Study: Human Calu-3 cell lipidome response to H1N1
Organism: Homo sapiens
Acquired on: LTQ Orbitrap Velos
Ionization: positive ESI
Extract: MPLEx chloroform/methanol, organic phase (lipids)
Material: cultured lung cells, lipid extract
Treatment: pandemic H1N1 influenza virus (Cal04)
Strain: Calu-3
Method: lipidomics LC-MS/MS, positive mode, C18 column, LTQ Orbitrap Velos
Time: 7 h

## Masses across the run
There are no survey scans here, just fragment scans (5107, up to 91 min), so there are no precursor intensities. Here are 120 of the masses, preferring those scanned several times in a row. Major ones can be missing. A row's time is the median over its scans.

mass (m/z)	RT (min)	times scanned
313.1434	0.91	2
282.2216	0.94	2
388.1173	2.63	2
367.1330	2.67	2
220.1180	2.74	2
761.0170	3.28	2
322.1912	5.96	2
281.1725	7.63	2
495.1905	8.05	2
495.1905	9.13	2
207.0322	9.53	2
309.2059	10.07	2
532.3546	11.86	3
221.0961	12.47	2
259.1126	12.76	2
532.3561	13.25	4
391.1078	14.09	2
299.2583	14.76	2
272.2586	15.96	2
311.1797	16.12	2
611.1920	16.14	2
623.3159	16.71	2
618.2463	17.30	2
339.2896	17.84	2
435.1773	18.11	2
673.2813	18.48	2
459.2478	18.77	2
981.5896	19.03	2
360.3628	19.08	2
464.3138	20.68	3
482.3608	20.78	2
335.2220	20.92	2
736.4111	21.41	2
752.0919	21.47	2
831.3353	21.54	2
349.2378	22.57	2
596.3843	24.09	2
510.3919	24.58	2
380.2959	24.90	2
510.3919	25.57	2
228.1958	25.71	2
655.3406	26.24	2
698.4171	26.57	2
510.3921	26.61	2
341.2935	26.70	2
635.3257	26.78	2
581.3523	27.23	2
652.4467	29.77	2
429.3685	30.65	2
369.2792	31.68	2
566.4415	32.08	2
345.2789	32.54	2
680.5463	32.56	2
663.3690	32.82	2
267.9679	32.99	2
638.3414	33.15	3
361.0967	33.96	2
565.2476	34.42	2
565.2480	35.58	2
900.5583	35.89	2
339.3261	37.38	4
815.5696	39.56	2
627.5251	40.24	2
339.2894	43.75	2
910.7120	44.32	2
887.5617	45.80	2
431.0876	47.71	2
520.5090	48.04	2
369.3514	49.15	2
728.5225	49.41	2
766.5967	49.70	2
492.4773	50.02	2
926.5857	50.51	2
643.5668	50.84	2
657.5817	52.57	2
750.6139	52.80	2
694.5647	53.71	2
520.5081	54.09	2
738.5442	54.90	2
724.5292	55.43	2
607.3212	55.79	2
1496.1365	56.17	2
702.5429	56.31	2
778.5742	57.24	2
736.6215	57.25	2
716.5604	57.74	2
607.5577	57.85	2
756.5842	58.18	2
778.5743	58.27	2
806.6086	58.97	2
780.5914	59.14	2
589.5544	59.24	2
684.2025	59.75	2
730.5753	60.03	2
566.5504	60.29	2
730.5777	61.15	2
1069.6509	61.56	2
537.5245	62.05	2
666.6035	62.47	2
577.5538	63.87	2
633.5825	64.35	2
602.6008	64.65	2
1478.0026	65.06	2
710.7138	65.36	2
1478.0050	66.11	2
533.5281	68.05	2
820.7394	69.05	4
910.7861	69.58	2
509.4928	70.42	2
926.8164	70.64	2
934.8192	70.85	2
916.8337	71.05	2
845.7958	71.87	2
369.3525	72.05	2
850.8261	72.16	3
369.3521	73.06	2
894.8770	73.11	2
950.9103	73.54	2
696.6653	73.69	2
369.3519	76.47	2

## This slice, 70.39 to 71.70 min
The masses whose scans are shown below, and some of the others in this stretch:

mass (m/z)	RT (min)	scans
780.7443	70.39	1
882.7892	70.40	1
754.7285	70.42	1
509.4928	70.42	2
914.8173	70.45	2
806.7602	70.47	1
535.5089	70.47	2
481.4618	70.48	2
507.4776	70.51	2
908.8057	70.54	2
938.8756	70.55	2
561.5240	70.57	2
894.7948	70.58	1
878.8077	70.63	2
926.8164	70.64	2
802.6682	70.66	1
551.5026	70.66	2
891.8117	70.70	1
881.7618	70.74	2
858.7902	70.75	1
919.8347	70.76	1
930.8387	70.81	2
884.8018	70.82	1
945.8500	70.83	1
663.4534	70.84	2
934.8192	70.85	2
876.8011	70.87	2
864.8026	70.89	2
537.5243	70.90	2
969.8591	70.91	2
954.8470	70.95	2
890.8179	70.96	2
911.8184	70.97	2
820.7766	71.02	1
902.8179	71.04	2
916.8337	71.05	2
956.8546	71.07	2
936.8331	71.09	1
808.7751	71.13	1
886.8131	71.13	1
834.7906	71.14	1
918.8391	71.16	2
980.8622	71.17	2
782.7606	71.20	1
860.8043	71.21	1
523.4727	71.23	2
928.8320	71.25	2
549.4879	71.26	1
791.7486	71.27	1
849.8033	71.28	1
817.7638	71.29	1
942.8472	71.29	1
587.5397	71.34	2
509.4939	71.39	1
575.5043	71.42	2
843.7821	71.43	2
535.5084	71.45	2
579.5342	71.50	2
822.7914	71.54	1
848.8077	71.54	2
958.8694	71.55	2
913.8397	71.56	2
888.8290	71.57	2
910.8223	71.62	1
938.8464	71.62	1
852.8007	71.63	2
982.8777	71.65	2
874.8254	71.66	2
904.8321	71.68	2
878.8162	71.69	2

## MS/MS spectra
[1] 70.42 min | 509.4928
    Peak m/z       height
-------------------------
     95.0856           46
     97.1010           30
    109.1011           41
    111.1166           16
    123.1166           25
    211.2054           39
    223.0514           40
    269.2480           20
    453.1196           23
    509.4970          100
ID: Fragments with one fitting formula: 123.1166 C9H15+, 111.1166 C8H15+, 109.1011 C8H13+, 97.1010 C7H13+, 95.0856 C7H11+.

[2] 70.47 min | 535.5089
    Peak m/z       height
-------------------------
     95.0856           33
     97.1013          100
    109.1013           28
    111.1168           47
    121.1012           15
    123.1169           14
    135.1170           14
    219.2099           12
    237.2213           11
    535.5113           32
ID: Best ion formula, uncertain: C35H67O3+.
Assigned peaks:
535.5113: C35H67O3+ precursor
237.2213: C16H29O+
219.2099: C16H27+
135.1170: C10H15+
123.1169: C9H15+
121.1012: C9H13+
111.1168: C8H15+
109.1013: C8H13+
97.1013: C7H13+
95.0856: C7H11+

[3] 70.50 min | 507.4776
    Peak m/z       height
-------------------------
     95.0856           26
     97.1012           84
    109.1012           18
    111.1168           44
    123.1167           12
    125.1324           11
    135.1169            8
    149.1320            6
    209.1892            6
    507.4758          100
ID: Tentative formulas, best first: C33H63O3+, score 0.86. Assuming C33H63O3+: fragments: 209.1892 C14H25O+, 149.1320 C11H17+, 135.1169 C10H15+, 125.1324 C9H17+, 123.1167 C9H15+, 111.1168 C8H15+, 109.1012 C8H13+, 97.1012 C7H13+, 95.0856 C7H11+.

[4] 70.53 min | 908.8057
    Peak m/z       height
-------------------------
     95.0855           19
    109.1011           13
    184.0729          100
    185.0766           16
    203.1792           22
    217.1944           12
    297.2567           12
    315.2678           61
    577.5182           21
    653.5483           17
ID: Fragments with one fitting formula: 109.1011 C8H13+, 95.0855 C7H11+.

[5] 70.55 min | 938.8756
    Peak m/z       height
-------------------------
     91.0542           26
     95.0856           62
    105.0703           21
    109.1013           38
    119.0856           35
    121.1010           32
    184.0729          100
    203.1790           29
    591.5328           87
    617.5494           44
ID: Fragments with one fitting formula: 121.1010 C9H13+, 119.0856 C9H11+, 109.1013 C8H13+, 105.0703 C8H9+, 95.0856 C7H11+, 91.0542 C7H7+.

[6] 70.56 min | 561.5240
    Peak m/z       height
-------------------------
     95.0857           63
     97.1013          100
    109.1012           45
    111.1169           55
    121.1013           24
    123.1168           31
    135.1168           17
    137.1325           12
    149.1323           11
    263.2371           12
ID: Tentative formulas, best first: C37H69O3+, score 0.85. Assuming C37H69O3+: assigned ions: 263.2371 C18H31O+, 149.1323 C11H17+, 137.1325 C10H17+, 135.1168 C10H15+, 123.1168 C9H15+, 121.1013 C9H13+, 111.1169 C8H15+, 109.1012 C8H13+, 97.1013 C7H13+, 95.0857 C7H11+.

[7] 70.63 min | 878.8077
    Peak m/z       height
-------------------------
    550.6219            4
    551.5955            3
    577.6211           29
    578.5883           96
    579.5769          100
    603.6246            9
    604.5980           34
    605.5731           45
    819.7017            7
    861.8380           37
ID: Best ion formula, uncertain: C55H106NO6+. The selected precursor is its M+2 isotope peak.

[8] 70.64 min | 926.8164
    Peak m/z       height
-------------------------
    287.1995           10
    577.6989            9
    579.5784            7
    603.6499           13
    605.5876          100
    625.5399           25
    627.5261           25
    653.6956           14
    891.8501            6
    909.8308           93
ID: Best ion formula, uncertain: C59H108NO6+.
Assigned peaks:
653.6956: C47H89+
625.5399: C38H73O6+
605.5876: C40H77O3+
287.1995: C19H27O2+

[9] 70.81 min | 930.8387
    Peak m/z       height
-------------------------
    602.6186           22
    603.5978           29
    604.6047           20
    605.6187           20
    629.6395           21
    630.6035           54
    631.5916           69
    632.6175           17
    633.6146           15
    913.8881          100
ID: Best ion formula, uncertain: C59H110NO6+. The selected precursor is its M+2 isotope peak.

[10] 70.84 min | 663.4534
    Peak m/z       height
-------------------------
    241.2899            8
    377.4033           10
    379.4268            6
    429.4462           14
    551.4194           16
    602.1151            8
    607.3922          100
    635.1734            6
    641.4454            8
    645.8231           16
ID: Best ion formula, uncertain: C42H64O4P+. Likely class: Organic phosphoric acids and derivatives.
Candidates for C42H63O4P [M+H]+, with the chance of each:
Tris(2,4-di-tert-butylphenyl)phosphate, CC(C)(C)c1ccc(OP(=O)(Oc2ccc(C(C)(C)C)cc2C(C)(C)C)Oc2ccc(C(C)(C)C)cc2C(C)(C)C)c(C(C)(C)C)c1 (0.10)
not listed (0.90)
Assigned peaks:
607.3922: C38H56O4P+ loss of C4H8
429.4462: C31H57+
241.2899: C17H37+

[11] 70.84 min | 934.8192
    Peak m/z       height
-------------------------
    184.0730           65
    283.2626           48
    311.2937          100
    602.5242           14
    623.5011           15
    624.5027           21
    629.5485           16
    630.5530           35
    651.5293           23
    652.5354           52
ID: Not annotated.

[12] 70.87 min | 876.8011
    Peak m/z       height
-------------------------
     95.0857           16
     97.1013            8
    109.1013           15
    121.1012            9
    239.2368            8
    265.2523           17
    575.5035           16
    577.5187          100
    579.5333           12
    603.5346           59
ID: Level 3: TG 52:2 | C55H102O6 | [M+NH4]+.
Assigned peaks:
603.5346: C39H71O4+
579.5333: C37H71O4+
577.5187: C37H69O4+
575.5035: C37H67O4+
265.2523: C18H33O+
239.2368: C16H31O+
121.1012: C9H13+
109.1013: C8H13+
97.1013: C7H13+
95.0857: C7H11+

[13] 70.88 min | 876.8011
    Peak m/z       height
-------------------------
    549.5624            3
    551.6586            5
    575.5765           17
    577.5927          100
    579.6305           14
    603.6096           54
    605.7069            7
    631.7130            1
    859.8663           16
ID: Ion C55H106NO6+, likely [M+NH4]+ of C55H102O6; structure open. Likely class: Glycerolipids. This scan alone may not settle the call.
Assigned peaks:
603.6096: C41H79O2+
577.5927: C39H77O2+
575.5765: C39H75O2+

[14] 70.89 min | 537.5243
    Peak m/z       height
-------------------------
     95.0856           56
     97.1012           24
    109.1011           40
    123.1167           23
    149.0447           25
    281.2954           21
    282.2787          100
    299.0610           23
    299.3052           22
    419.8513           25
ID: Fragments with one fitting formula: 123.1167 C9H15+, 109.1011 C8H13+, 97.1012 C7H13+, 95.0856 C7H11+.

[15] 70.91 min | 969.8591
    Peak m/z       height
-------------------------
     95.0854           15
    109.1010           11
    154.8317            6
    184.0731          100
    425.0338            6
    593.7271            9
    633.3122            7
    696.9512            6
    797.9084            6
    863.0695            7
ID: Fragments with one fitting formula: 109.1010 C8H13+, 95.0854 C7H11+.

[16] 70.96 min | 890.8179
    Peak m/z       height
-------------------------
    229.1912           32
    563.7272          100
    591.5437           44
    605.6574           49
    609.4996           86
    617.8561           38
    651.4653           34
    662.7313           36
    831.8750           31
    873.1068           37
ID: Best ion formula, uncertain: C56H108NO6+.

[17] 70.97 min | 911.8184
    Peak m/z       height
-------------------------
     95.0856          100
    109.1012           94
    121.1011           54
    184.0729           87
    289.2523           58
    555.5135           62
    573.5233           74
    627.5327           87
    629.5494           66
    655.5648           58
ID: Fragments with one fitting formula: 121.1011 C9H13+, 109.1012 C8H13+, 95.0856 C7H11+.

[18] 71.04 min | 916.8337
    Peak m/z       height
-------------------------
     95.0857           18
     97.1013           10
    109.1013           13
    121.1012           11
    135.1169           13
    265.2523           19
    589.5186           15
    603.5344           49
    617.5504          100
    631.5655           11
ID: Lipid: TG 55:3 (C58H106O6, [M+NH4]+).
Assigned peaks:
631.5655: C41H75O4+
617.5504: C40H73O4+
603.5344: C39H71O4+
589.5186: C38H69O4+
265.2523: C18H33O+
135.1169: C10H15+
121.1012: C9H13+
109.1013: C8H13+
97.1013: C7H13+
95.0857: C7H11+

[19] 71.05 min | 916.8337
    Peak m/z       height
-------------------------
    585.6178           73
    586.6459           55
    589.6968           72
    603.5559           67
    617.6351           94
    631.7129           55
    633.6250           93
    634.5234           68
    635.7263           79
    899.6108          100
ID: Best ion formula, uncertain: C58H110NO6+.

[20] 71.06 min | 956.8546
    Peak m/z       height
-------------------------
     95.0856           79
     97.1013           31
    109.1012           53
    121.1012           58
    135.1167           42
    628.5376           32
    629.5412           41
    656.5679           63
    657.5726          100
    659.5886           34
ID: Best ion formula, uncertain: C61H112NO6+. The selected precursor is its M+2 isotope peak.

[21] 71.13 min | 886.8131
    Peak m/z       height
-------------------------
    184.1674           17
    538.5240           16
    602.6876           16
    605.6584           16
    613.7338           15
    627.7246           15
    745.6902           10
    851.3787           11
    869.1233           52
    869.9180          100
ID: Best ion formula, uncertain: C57H106NO5+. The selected precursor is its M+2 isotope peak.

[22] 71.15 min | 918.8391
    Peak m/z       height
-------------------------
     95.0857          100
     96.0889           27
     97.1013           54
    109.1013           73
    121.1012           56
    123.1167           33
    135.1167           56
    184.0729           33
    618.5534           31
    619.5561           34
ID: Fragments with one fitting formula: 135.1167 C10H15+, 123.1167 C9H15+, 121.1012 C9H13+, 109.1013 C8H13+, 97.1013 C7H13+, 95.0857 C7H11+.

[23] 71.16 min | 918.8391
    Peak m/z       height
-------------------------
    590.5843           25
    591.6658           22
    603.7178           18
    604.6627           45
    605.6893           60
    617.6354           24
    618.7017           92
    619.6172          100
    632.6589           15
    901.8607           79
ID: Best ion formula, uncertain: C58H110NO6+. The selected precursor is its M+2 isotope peak.

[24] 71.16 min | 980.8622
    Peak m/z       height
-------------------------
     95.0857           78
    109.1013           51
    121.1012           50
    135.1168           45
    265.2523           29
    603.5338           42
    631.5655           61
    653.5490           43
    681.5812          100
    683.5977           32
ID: [M+NH4]+ of TG 60:6, C63H110O6 (rule-based lipid annotation).
Assigned peaks:
683.5977: C45H79O4+
681.5812: C45H77O4+
653.5490: C43H73O4+
631.5655: C41H75O4+
603.5338: C39H71O4+
265.2523: C18H33O+
135.1168: C10H15+
121.1012: C9H13+
109.1013: C8H13+
95.0857: C7H11+

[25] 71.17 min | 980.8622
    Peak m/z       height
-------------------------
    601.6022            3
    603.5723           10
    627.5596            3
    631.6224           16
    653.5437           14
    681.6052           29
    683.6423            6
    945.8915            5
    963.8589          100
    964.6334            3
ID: Best ion formula, uncertain: C63H114NO6+. Likely class: Glycerolipids.
Assigned peaks:
963.8589: C63H113NO5+•
603.5723: C40H75O3+

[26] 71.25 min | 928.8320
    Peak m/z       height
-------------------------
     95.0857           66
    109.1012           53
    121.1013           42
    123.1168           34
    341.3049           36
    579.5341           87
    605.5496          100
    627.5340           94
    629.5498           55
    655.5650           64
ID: Level 3: TG 56:4 | C59H106O6 | [M+NH4]+.
Assigned peaks:
655.5650: C43H75O4+
629.5498: C41H73O4+
627.5340: C41H71O4+
605.5496: C39H73O4+
579.5341: C37H71O4+
341.3049: C21H41O3+
123.1168: C9H15+
121.1013: C9H13+
109.1012: C8H13+
95.0857: C7H11+

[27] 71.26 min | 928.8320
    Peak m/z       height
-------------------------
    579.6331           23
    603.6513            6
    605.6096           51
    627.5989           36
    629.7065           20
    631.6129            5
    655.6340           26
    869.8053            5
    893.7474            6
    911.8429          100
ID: Best ion formula, uncertain: C59H110NO6+.

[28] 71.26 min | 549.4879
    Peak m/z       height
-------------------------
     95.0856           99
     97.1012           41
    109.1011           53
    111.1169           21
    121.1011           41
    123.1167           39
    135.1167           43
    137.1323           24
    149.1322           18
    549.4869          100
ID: The ion is C35H65O4+. Likely class: Glycerolipids.
Assigned peaks:
549.4869: C35H65O4+ precursor
149.1322: C11H17+
137.1323: C10H17+
135.1167: C10H15+
123.1167: C9H15+
121.1011: C9H13+
111.1169: C8H15+
109.1011: C8H13+
97.1012: C7H13+
95.0856: C7H11+

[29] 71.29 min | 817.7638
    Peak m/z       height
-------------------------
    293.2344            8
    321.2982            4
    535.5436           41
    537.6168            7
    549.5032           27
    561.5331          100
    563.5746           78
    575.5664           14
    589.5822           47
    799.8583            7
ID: Best ion formula, uncertain: C53H101O5+.

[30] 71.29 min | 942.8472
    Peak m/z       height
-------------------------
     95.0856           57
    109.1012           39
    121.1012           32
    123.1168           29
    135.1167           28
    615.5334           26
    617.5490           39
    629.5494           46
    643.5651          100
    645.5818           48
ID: Level 3: TG 57:4 | C60H108O6 | [M+NH4]+. Only the total of carbons and double bonds is known.
Assigned peaks:
645.5818: C42H77O4+
643.5651: C42H75O4+
629.5494: C41H73O4+
617.5490: C40H73O4+
615.5334: C40H71O4+
135.1167: C10H15+
123.1168: C9H15+
121.1012: C9H13+
109.1012: C8H13+
95.0856: C7H11+

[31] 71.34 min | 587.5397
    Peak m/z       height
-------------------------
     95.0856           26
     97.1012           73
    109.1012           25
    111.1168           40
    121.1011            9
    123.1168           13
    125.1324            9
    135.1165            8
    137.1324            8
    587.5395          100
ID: Best ion formula, uncertain: C39H71O3+. This ion alone may not settle the call.
Assigned peaks:
587.5395: C39H71O3+ precursor
137.1324: C10H17+
135.1165: C10H15+
125.1324: C9H17+
123.1168: C9H15+
121.1011: C9H13+
111.1168: C8H15+
109.1012: C8H13+
97.1012: C7H13+
95.0856: C7H11+

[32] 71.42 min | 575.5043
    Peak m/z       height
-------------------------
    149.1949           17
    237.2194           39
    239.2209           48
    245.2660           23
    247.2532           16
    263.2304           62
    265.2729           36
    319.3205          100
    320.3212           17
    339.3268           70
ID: Best ion formula, uncertain: C37H67O4+.

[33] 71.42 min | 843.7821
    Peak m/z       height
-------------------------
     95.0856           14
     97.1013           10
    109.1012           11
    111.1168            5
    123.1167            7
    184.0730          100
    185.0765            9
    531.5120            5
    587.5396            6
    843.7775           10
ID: Fragments with one fitting formula: 123.1167 C9H15+, 111.1168 C8H15+, 109.1012 C8H13+, 97.1013 C7H13+, 95.0856 C7H11+.

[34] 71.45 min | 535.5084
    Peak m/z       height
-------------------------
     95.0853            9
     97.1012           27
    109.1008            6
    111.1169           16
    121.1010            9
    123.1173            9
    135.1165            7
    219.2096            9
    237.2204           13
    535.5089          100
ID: Best ion formula, uncertain: C35H67O3+.
Assigned peaks:
535.5089: C35H67O3+ precursor
237.2204: C16H29O+
135.1165: C10H15+
123.1173: C9H15+
121.1010: C9H13+
111.1169: C8H15+
109.1008: C8H13+
97.1012: C7H13+
95.0853: C7H11+

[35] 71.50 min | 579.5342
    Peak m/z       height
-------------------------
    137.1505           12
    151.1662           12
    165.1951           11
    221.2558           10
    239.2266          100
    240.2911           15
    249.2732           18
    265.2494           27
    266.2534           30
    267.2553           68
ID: The ion is C37H71O4+. This scan alone may not settle the call.

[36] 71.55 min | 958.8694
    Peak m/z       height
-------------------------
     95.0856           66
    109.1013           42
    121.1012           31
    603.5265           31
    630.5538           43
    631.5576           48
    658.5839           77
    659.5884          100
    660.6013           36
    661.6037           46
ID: The ion is C61H114NO6+. The selected precursor is its M+2 isotope peak.

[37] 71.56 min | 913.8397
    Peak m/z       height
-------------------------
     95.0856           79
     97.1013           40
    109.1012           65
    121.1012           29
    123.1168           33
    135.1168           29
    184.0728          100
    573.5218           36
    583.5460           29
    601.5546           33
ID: Fragments with one fitting formula: 135.1168 C10H15+, 123.1168 C9H15+, 121.1012 C9H13+, 109.1012 C8H13+, 97.1013 C7H13+, 95.0856 C7H11+.

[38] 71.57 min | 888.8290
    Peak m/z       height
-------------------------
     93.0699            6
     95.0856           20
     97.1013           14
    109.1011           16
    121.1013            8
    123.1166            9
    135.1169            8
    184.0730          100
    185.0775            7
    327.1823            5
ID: Fragments with one fitting formula: 135.1169 C10H15+, 123.1166 C9H15+, 121.1013 C9H13+, 109.1011 C8H13+, 97.1013 C7H13+, 95.0856 C7H11+, 93.0699 C7H9+.

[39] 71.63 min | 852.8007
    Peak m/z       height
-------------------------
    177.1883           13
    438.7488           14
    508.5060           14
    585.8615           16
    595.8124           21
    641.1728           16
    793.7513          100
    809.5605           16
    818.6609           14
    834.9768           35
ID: Best ion formula, uncertain: C53H106NO6+.

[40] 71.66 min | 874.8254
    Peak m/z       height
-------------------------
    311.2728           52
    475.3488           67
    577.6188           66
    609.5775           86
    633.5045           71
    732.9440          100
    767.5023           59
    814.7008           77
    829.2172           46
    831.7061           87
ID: Best ion formula, uncertain: C56H108NO5+. This scan alone may not settle the call.

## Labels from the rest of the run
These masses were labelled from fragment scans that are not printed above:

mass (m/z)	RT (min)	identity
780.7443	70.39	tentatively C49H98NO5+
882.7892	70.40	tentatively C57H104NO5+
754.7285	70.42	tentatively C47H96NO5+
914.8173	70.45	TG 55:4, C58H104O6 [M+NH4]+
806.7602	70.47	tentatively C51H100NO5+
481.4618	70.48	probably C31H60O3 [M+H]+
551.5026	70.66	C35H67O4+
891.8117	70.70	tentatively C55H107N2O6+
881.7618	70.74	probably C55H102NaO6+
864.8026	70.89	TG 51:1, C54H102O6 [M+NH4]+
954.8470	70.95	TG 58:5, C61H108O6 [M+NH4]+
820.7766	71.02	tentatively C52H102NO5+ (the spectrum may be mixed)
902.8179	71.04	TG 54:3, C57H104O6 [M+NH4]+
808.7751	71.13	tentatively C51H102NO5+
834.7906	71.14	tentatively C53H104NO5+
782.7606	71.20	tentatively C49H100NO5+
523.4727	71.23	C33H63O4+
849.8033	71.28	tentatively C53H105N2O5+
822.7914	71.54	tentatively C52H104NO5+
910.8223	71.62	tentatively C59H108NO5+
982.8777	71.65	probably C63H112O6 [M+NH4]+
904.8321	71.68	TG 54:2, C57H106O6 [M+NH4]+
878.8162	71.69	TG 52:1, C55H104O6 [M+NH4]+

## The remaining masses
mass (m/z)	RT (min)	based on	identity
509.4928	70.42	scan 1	unknown
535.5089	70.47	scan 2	tentatively C35H67O3+
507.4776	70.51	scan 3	unknown
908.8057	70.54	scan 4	unknown
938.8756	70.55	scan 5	unknown
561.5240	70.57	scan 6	unknown
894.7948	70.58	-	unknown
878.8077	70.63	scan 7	perhaps an isotope peak of C55H106NO6+
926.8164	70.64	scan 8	tentatively C59H108NO6+
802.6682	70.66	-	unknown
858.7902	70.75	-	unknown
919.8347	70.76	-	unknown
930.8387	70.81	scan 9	perhaps an isotope peak of C59H110NO6+
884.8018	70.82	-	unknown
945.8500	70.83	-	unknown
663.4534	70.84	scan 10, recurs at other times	tentatively C42H64O4P+ (perhaps background, or a peak's tail)
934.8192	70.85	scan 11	unknown
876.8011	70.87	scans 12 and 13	TG 52:2, C55H102O6 [M+NH4]+
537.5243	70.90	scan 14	unknown
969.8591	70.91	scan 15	unknown
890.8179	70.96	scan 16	tentatively C56H108NO6+
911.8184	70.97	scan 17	unknown
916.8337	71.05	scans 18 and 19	TG 55:3, C58H106O6 [M+NH4]+
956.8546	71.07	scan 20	perhaps an isotope peak of C61H112NO6+
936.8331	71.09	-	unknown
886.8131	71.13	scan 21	perhaps an isotope peak of C57H106NO5+
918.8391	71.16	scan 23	perhaps an isotope peak of C58H110NO6+
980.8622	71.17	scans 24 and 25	TG 60:6, C63H110O6 [M+NH4]+
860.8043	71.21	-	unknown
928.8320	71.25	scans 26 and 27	TG 56:4, C59H106O6 [M+NH4]+
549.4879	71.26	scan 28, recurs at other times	C35H65O4+ (perhaps background, or a peak's tail)
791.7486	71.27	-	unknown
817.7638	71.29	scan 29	tentatively C53H101O5+
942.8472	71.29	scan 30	TG 57:4, C60H108O6 [M+NH4]+
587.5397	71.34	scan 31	tentatively C39H71O3+
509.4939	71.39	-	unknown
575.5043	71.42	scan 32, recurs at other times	tentatively C37H67O4+ (perhaps background, or a peak's tail)
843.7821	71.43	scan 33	unknown
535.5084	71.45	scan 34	tentatively C35H67O3+
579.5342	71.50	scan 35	probably C37H71O4+
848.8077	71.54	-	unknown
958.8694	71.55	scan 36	perhaps an isotope peak of C61H114NO6+
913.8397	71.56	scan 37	unknown
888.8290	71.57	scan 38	unknown
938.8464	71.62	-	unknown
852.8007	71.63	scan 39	tentatively C53H106NO6+
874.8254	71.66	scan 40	tentatively C56H108NO5+